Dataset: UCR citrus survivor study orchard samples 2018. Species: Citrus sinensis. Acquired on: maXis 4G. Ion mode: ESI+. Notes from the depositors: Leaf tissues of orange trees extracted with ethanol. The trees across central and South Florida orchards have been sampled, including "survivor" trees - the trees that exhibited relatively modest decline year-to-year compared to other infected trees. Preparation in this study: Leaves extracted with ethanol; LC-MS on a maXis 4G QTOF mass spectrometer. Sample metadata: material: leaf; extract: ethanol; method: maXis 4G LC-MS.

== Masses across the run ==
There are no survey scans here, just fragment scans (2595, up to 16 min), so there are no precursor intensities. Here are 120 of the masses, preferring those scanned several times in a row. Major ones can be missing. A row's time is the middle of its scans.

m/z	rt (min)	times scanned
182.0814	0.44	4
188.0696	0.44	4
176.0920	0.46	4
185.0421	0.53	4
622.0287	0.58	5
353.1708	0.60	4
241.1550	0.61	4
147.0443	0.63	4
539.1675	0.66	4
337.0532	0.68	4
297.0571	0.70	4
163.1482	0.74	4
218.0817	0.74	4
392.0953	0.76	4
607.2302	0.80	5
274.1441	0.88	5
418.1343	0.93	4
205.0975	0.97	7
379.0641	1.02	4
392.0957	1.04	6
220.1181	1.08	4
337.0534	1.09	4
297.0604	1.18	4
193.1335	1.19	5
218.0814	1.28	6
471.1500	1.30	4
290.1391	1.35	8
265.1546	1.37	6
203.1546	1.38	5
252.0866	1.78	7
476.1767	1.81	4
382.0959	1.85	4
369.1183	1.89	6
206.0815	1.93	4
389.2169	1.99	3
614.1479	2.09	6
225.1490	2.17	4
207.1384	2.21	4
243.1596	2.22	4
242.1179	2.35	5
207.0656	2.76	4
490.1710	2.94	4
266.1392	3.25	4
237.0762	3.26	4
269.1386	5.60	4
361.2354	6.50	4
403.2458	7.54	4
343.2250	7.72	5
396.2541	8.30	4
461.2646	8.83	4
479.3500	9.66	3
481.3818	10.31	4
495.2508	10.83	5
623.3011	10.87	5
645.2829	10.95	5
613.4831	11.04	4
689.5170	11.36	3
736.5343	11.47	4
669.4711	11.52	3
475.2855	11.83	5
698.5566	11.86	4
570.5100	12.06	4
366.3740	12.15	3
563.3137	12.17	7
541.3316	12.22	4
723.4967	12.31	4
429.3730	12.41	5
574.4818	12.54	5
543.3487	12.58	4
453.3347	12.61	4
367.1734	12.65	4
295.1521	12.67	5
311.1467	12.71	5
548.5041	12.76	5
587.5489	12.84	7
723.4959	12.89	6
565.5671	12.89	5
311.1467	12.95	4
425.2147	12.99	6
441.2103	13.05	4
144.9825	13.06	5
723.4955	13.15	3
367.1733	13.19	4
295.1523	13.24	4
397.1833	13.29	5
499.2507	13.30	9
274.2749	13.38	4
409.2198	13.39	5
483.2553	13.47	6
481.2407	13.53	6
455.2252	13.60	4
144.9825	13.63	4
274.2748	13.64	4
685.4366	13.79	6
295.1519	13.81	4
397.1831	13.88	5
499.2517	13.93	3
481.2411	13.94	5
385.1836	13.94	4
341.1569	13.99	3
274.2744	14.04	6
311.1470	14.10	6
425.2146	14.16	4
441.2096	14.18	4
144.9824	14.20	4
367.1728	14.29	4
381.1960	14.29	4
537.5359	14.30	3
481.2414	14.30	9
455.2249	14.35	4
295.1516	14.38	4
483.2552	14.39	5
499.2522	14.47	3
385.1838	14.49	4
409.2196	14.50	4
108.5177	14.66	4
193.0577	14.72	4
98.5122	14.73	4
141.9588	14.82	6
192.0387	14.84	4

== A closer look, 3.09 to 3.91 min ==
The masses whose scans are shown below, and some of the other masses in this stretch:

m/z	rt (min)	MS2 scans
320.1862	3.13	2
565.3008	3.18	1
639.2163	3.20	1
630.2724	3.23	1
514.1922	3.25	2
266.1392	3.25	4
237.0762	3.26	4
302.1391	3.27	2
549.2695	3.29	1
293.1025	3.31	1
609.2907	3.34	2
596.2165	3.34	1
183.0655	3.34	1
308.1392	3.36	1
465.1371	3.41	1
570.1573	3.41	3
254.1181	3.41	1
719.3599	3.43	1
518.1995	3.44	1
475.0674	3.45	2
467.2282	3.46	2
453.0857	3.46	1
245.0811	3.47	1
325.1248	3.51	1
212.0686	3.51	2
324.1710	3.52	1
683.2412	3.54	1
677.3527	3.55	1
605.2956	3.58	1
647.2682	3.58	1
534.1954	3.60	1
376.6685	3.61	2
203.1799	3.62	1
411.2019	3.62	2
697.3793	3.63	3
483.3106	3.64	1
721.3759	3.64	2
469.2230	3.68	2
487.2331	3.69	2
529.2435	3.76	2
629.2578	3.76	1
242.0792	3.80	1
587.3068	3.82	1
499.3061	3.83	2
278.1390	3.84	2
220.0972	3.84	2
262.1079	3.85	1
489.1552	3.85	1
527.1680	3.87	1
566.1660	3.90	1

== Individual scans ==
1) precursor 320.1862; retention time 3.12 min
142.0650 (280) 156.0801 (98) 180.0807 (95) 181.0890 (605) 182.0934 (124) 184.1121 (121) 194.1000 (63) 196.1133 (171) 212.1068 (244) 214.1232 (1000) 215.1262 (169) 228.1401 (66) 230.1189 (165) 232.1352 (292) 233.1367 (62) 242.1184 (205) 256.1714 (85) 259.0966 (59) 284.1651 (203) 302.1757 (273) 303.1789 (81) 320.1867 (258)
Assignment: Ion C18H26NO4+, likely [M+H]+ of C18H25NO4; structure open. Likely class: Indoles and derivatives.

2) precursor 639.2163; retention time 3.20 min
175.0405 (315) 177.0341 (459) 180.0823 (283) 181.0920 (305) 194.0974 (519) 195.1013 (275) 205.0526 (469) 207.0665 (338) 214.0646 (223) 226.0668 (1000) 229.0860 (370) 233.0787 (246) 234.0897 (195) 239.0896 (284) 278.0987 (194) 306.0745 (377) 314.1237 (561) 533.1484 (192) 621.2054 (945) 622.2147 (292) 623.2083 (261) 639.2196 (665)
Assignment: Mass differences fit H2O to 621.2054.

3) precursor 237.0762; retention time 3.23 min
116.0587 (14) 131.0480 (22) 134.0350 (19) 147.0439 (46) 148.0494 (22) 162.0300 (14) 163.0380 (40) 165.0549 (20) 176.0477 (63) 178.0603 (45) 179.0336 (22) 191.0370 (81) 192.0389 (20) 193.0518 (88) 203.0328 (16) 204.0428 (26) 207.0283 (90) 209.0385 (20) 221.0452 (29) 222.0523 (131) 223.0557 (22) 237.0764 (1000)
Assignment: The ion is C12H13O5+. A better scan would help confirm this.

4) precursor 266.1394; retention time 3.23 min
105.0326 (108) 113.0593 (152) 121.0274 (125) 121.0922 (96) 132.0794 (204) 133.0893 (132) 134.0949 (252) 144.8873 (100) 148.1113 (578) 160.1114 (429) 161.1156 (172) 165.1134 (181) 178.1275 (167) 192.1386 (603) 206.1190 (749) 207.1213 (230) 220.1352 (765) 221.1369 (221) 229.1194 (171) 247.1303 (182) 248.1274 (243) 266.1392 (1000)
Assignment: Mass differences fit C2H4O2 to 206.1190, C2H2O3 to 192.1386. The ion is C14H20NO4+. A better scan would help confirm this.

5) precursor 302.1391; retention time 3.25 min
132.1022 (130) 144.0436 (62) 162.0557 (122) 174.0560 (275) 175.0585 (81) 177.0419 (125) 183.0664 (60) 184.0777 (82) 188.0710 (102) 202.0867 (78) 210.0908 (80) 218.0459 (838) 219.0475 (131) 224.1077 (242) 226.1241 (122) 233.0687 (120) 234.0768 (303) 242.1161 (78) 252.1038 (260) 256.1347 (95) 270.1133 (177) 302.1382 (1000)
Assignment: Ion C17H20NO4+, likely [M+H]+ of C17H19NO4; structure open.

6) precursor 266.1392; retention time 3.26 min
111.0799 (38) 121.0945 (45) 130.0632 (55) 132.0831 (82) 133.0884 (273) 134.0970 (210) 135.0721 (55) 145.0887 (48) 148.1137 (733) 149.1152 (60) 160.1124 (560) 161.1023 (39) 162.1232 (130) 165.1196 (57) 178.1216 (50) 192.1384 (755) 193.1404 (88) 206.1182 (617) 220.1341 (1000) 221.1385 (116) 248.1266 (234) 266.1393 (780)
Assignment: The ion is C14H20NO4+. Likely class: Carboxylic acids and derivatives.

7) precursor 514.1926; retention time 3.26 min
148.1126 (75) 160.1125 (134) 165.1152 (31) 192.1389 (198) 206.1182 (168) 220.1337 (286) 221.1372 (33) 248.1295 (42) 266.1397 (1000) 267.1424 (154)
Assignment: Tentative composition C23H32NO12+. This ion alone may not settle the call.

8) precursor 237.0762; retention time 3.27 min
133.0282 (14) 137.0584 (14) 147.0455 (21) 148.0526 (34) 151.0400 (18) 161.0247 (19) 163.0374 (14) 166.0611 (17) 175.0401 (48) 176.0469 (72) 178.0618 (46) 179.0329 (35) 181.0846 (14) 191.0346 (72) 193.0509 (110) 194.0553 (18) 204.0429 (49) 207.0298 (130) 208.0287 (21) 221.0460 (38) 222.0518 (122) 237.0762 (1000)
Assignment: Peaks explained: 207.0298 C10H7O5+, 191.0346 C10H7O4+, 175.0401 C10H7O3+, 151.0400 C8H7O3+. Ion C12H13O5+, likely [M+H]+ of C12H12O5; structure open.

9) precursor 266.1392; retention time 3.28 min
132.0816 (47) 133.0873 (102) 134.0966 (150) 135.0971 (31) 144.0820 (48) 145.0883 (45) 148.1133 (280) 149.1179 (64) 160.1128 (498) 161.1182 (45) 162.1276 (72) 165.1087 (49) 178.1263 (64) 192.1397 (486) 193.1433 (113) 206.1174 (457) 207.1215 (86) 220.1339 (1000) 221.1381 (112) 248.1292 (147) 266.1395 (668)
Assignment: Fragments: 220.1339 C13H18NO2+, 160.1128 C11H14N+. The ion is C14H20NO4+. Likely class: Carboxylic acids and derivatives.

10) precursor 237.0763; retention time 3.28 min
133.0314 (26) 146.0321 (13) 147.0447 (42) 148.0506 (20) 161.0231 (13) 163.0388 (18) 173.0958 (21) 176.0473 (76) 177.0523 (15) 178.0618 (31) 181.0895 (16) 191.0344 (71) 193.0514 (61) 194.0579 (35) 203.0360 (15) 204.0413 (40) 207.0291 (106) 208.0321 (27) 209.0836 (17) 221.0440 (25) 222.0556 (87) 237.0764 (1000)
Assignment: Fragment formulas: 207.0291 C10H7O5+, 191.0344 C10H7O4+. Ion C12H13O5+, likely [M+H]+ of C12H12O5; structure open.

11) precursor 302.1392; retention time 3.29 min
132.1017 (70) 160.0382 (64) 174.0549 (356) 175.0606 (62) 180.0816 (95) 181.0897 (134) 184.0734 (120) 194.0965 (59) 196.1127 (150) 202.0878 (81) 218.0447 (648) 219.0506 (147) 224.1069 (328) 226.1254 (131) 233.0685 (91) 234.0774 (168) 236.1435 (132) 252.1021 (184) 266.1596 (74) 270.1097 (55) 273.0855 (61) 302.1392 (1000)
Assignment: Assigned ions: 252.1021 C16H14NO2+, 224.1069 C15H14NO+, 218.0447 C11H8NO4+, 174.0549 C10H8NO2+. Ion C17H20NO4+, likely [M+H]+ of C17H19NO4; structure open.

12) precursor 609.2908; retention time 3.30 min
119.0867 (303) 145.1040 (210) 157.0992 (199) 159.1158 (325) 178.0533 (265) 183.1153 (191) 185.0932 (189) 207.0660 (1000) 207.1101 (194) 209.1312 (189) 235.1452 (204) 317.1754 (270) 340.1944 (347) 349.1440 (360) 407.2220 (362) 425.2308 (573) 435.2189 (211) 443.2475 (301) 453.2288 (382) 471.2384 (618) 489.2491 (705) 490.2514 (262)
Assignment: Tentative composition C31H45O12+. A better scan would help confirm this.

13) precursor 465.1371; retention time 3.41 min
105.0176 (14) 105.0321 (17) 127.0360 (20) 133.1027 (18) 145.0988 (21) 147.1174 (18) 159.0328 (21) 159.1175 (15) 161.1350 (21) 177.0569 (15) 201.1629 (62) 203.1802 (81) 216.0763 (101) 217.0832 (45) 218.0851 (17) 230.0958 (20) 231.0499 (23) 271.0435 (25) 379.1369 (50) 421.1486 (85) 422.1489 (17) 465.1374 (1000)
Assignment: The ion is C20H26NaO11+.

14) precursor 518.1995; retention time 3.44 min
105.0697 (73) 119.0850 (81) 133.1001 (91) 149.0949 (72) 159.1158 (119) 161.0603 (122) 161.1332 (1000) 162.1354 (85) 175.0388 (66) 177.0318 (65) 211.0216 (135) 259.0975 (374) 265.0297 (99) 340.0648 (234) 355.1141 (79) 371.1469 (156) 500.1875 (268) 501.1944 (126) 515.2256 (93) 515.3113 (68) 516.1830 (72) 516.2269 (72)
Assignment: Mass differences fit H2O to 500.1875. Small ions: 161.1332 C12H17+, 119.0850 C9H11+, 105.0697 C8H9+. Candidate ion formulas, none certain: C21H32N3O12+, score 0.21.

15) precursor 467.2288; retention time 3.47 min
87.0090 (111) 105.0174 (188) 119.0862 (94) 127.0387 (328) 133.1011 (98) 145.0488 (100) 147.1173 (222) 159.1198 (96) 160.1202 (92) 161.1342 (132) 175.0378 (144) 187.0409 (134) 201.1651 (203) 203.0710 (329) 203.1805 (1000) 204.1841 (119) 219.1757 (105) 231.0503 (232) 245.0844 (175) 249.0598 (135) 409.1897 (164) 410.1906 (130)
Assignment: Assigned product ions: 203.1805 C15H23+, 203.0710 C12H11O3+. Tentative composition C24H35O9+.

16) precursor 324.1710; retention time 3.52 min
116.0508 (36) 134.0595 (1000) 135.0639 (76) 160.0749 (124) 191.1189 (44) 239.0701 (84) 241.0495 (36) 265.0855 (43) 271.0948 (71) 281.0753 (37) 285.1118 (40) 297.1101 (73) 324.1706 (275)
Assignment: Ion C19H22N3O2+, likely [M+H]+ of C19H21N3O2; structure open.
Structure candidates for C19H21N3O2 [M+H]+, most likely first:
- 0.14 CNc1ccccc1C(=O)N1CC2CC(C1)c1cccc(=O)n1C2 (in silico)
- 0.86 something else

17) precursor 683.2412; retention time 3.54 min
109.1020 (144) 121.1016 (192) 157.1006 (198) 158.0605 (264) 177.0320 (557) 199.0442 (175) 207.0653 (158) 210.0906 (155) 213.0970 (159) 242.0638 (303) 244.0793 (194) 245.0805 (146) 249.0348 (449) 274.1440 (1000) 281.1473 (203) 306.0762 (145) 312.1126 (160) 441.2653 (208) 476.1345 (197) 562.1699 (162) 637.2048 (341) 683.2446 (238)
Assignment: Small ions: 121.1016 C9H13+, 109.1020 C8H13+. Candidate ion formulas, none certain: C29H39N4O15+, score 0.12.

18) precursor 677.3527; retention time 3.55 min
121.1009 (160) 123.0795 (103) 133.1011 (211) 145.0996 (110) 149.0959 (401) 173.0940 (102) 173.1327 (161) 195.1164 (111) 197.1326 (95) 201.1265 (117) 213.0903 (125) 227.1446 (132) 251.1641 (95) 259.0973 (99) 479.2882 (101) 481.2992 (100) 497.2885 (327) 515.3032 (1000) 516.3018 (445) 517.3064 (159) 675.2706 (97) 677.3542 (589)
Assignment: Mass differences fit C6H12O6 to 497.2885. Small ions: 173.1327 C13H17+, 133.1011 C10H13+, 121.1009 C9H13+.

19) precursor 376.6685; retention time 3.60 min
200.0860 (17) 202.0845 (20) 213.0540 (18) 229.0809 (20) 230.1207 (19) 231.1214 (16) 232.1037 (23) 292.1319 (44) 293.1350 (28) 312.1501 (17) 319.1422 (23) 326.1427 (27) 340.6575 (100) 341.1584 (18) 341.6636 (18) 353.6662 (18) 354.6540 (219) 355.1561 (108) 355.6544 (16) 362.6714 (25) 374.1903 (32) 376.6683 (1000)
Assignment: Reads as inorganic or metal-containing ion. A better scan would help confirm this.

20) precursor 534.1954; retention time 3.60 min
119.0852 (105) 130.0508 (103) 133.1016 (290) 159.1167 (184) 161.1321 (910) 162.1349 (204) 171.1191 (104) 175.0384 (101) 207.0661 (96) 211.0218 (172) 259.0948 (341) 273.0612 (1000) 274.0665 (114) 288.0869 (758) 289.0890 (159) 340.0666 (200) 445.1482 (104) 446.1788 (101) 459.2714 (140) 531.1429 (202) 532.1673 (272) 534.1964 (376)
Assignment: Small ions: 161.1321 C12H17+, 159.1167 C12H15+, 133.1016 C10H13+, 119.0852 C9H11+.

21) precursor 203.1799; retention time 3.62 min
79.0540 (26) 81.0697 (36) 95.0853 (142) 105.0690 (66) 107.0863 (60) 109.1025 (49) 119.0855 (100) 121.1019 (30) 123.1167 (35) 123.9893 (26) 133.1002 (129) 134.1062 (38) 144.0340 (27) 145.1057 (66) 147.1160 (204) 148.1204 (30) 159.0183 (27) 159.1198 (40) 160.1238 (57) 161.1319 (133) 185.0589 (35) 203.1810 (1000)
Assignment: Mass differences fit C3H6 to 161.1319. The ion is C15H23+. A better scan would help confirm this.

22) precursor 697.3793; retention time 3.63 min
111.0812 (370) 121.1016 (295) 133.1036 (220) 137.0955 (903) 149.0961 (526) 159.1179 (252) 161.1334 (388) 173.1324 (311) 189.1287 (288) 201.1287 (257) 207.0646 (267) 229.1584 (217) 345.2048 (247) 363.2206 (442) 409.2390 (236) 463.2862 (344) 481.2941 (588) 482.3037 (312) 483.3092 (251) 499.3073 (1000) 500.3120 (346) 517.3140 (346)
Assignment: Fragments: 499.3073 C30H43O6+, 161.1334 C12H17+, 149.0961 C10H13O+, 137.0955 C9H13O+. The ion is C36H57O13+.

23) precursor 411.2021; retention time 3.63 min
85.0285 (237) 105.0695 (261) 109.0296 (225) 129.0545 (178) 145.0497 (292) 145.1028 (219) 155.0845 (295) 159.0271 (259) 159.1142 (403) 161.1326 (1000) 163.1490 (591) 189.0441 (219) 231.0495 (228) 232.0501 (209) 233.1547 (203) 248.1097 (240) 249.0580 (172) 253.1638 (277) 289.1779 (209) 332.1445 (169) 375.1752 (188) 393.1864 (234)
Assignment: The ion is C21H31O8+.

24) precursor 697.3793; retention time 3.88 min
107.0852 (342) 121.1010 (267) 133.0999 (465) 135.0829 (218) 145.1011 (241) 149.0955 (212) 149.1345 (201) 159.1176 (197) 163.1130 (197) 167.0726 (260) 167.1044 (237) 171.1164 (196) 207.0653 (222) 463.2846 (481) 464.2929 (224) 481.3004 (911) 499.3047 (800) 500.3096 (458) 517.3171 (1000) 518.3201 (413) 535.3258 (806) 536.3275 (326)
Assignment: Mass differences fit C6H10O5 to 535.3258, C6H12O6 to 517.3171. The ion is C36H57O13+. A better scan would help confirm this.

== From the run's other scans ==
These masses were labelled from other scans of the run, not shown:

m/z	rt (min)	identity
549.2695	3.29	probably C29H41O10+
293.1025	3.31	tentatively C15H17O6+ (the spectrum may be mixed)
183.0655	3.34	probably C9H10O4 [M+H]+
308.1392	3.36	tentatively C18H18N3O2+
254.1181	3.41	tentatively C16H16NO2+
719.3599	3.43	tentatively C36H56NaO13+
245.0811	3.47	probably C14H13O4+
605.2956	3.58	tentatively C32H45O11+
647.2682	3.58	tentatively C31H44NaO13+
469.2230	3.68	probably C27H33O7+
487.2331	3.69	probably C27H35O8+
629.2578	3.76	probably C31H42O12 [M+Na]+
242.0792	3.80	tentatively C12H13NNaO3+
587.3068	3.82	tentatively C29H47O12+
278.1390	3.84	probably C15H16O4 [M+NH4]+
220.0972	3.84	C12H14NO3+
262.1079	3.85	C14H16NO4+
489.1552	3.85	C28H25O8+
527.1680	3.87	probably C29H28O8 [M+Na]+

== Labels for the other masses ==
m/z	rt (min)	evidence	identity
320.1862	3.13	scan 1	probably C18H25NO4 [M+H]+
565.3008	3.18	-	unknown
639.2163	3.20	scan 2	unknown
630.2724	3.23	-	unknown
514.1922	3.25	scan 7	tentatively C23H32NO12+
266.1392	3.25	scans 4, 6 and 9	probably C14H20NO4+
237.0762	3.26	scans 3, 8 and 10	probably C12H12O5 [M+H]+
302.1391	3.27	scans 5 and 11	probably C17H19NO4 [M+H]+
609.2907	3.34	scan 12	tentatively C31H45O12+
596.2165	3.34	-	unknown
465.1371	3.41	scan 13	C20H26NaO11+
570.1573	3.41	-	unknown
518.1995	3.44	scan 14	unknown
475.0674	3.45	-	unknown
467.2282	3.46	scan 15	tentatively C24H35O9+
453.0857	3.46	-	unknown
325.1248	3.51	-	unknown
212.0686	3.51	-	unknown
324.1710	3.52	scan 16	probably C19H21N3O2 [M+H]+
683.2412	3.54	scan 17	unknown
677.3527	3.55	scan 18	unknown
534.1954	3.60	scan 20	unknown
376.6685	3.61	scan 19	probably an inorganic or metal-containing ion
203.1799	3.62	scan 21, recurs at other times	probably C15H23+ (perhaps background, or a peak's tail)
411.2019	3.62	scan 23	probably C21H31O8+
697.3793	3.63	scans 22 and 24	C36H57O13+
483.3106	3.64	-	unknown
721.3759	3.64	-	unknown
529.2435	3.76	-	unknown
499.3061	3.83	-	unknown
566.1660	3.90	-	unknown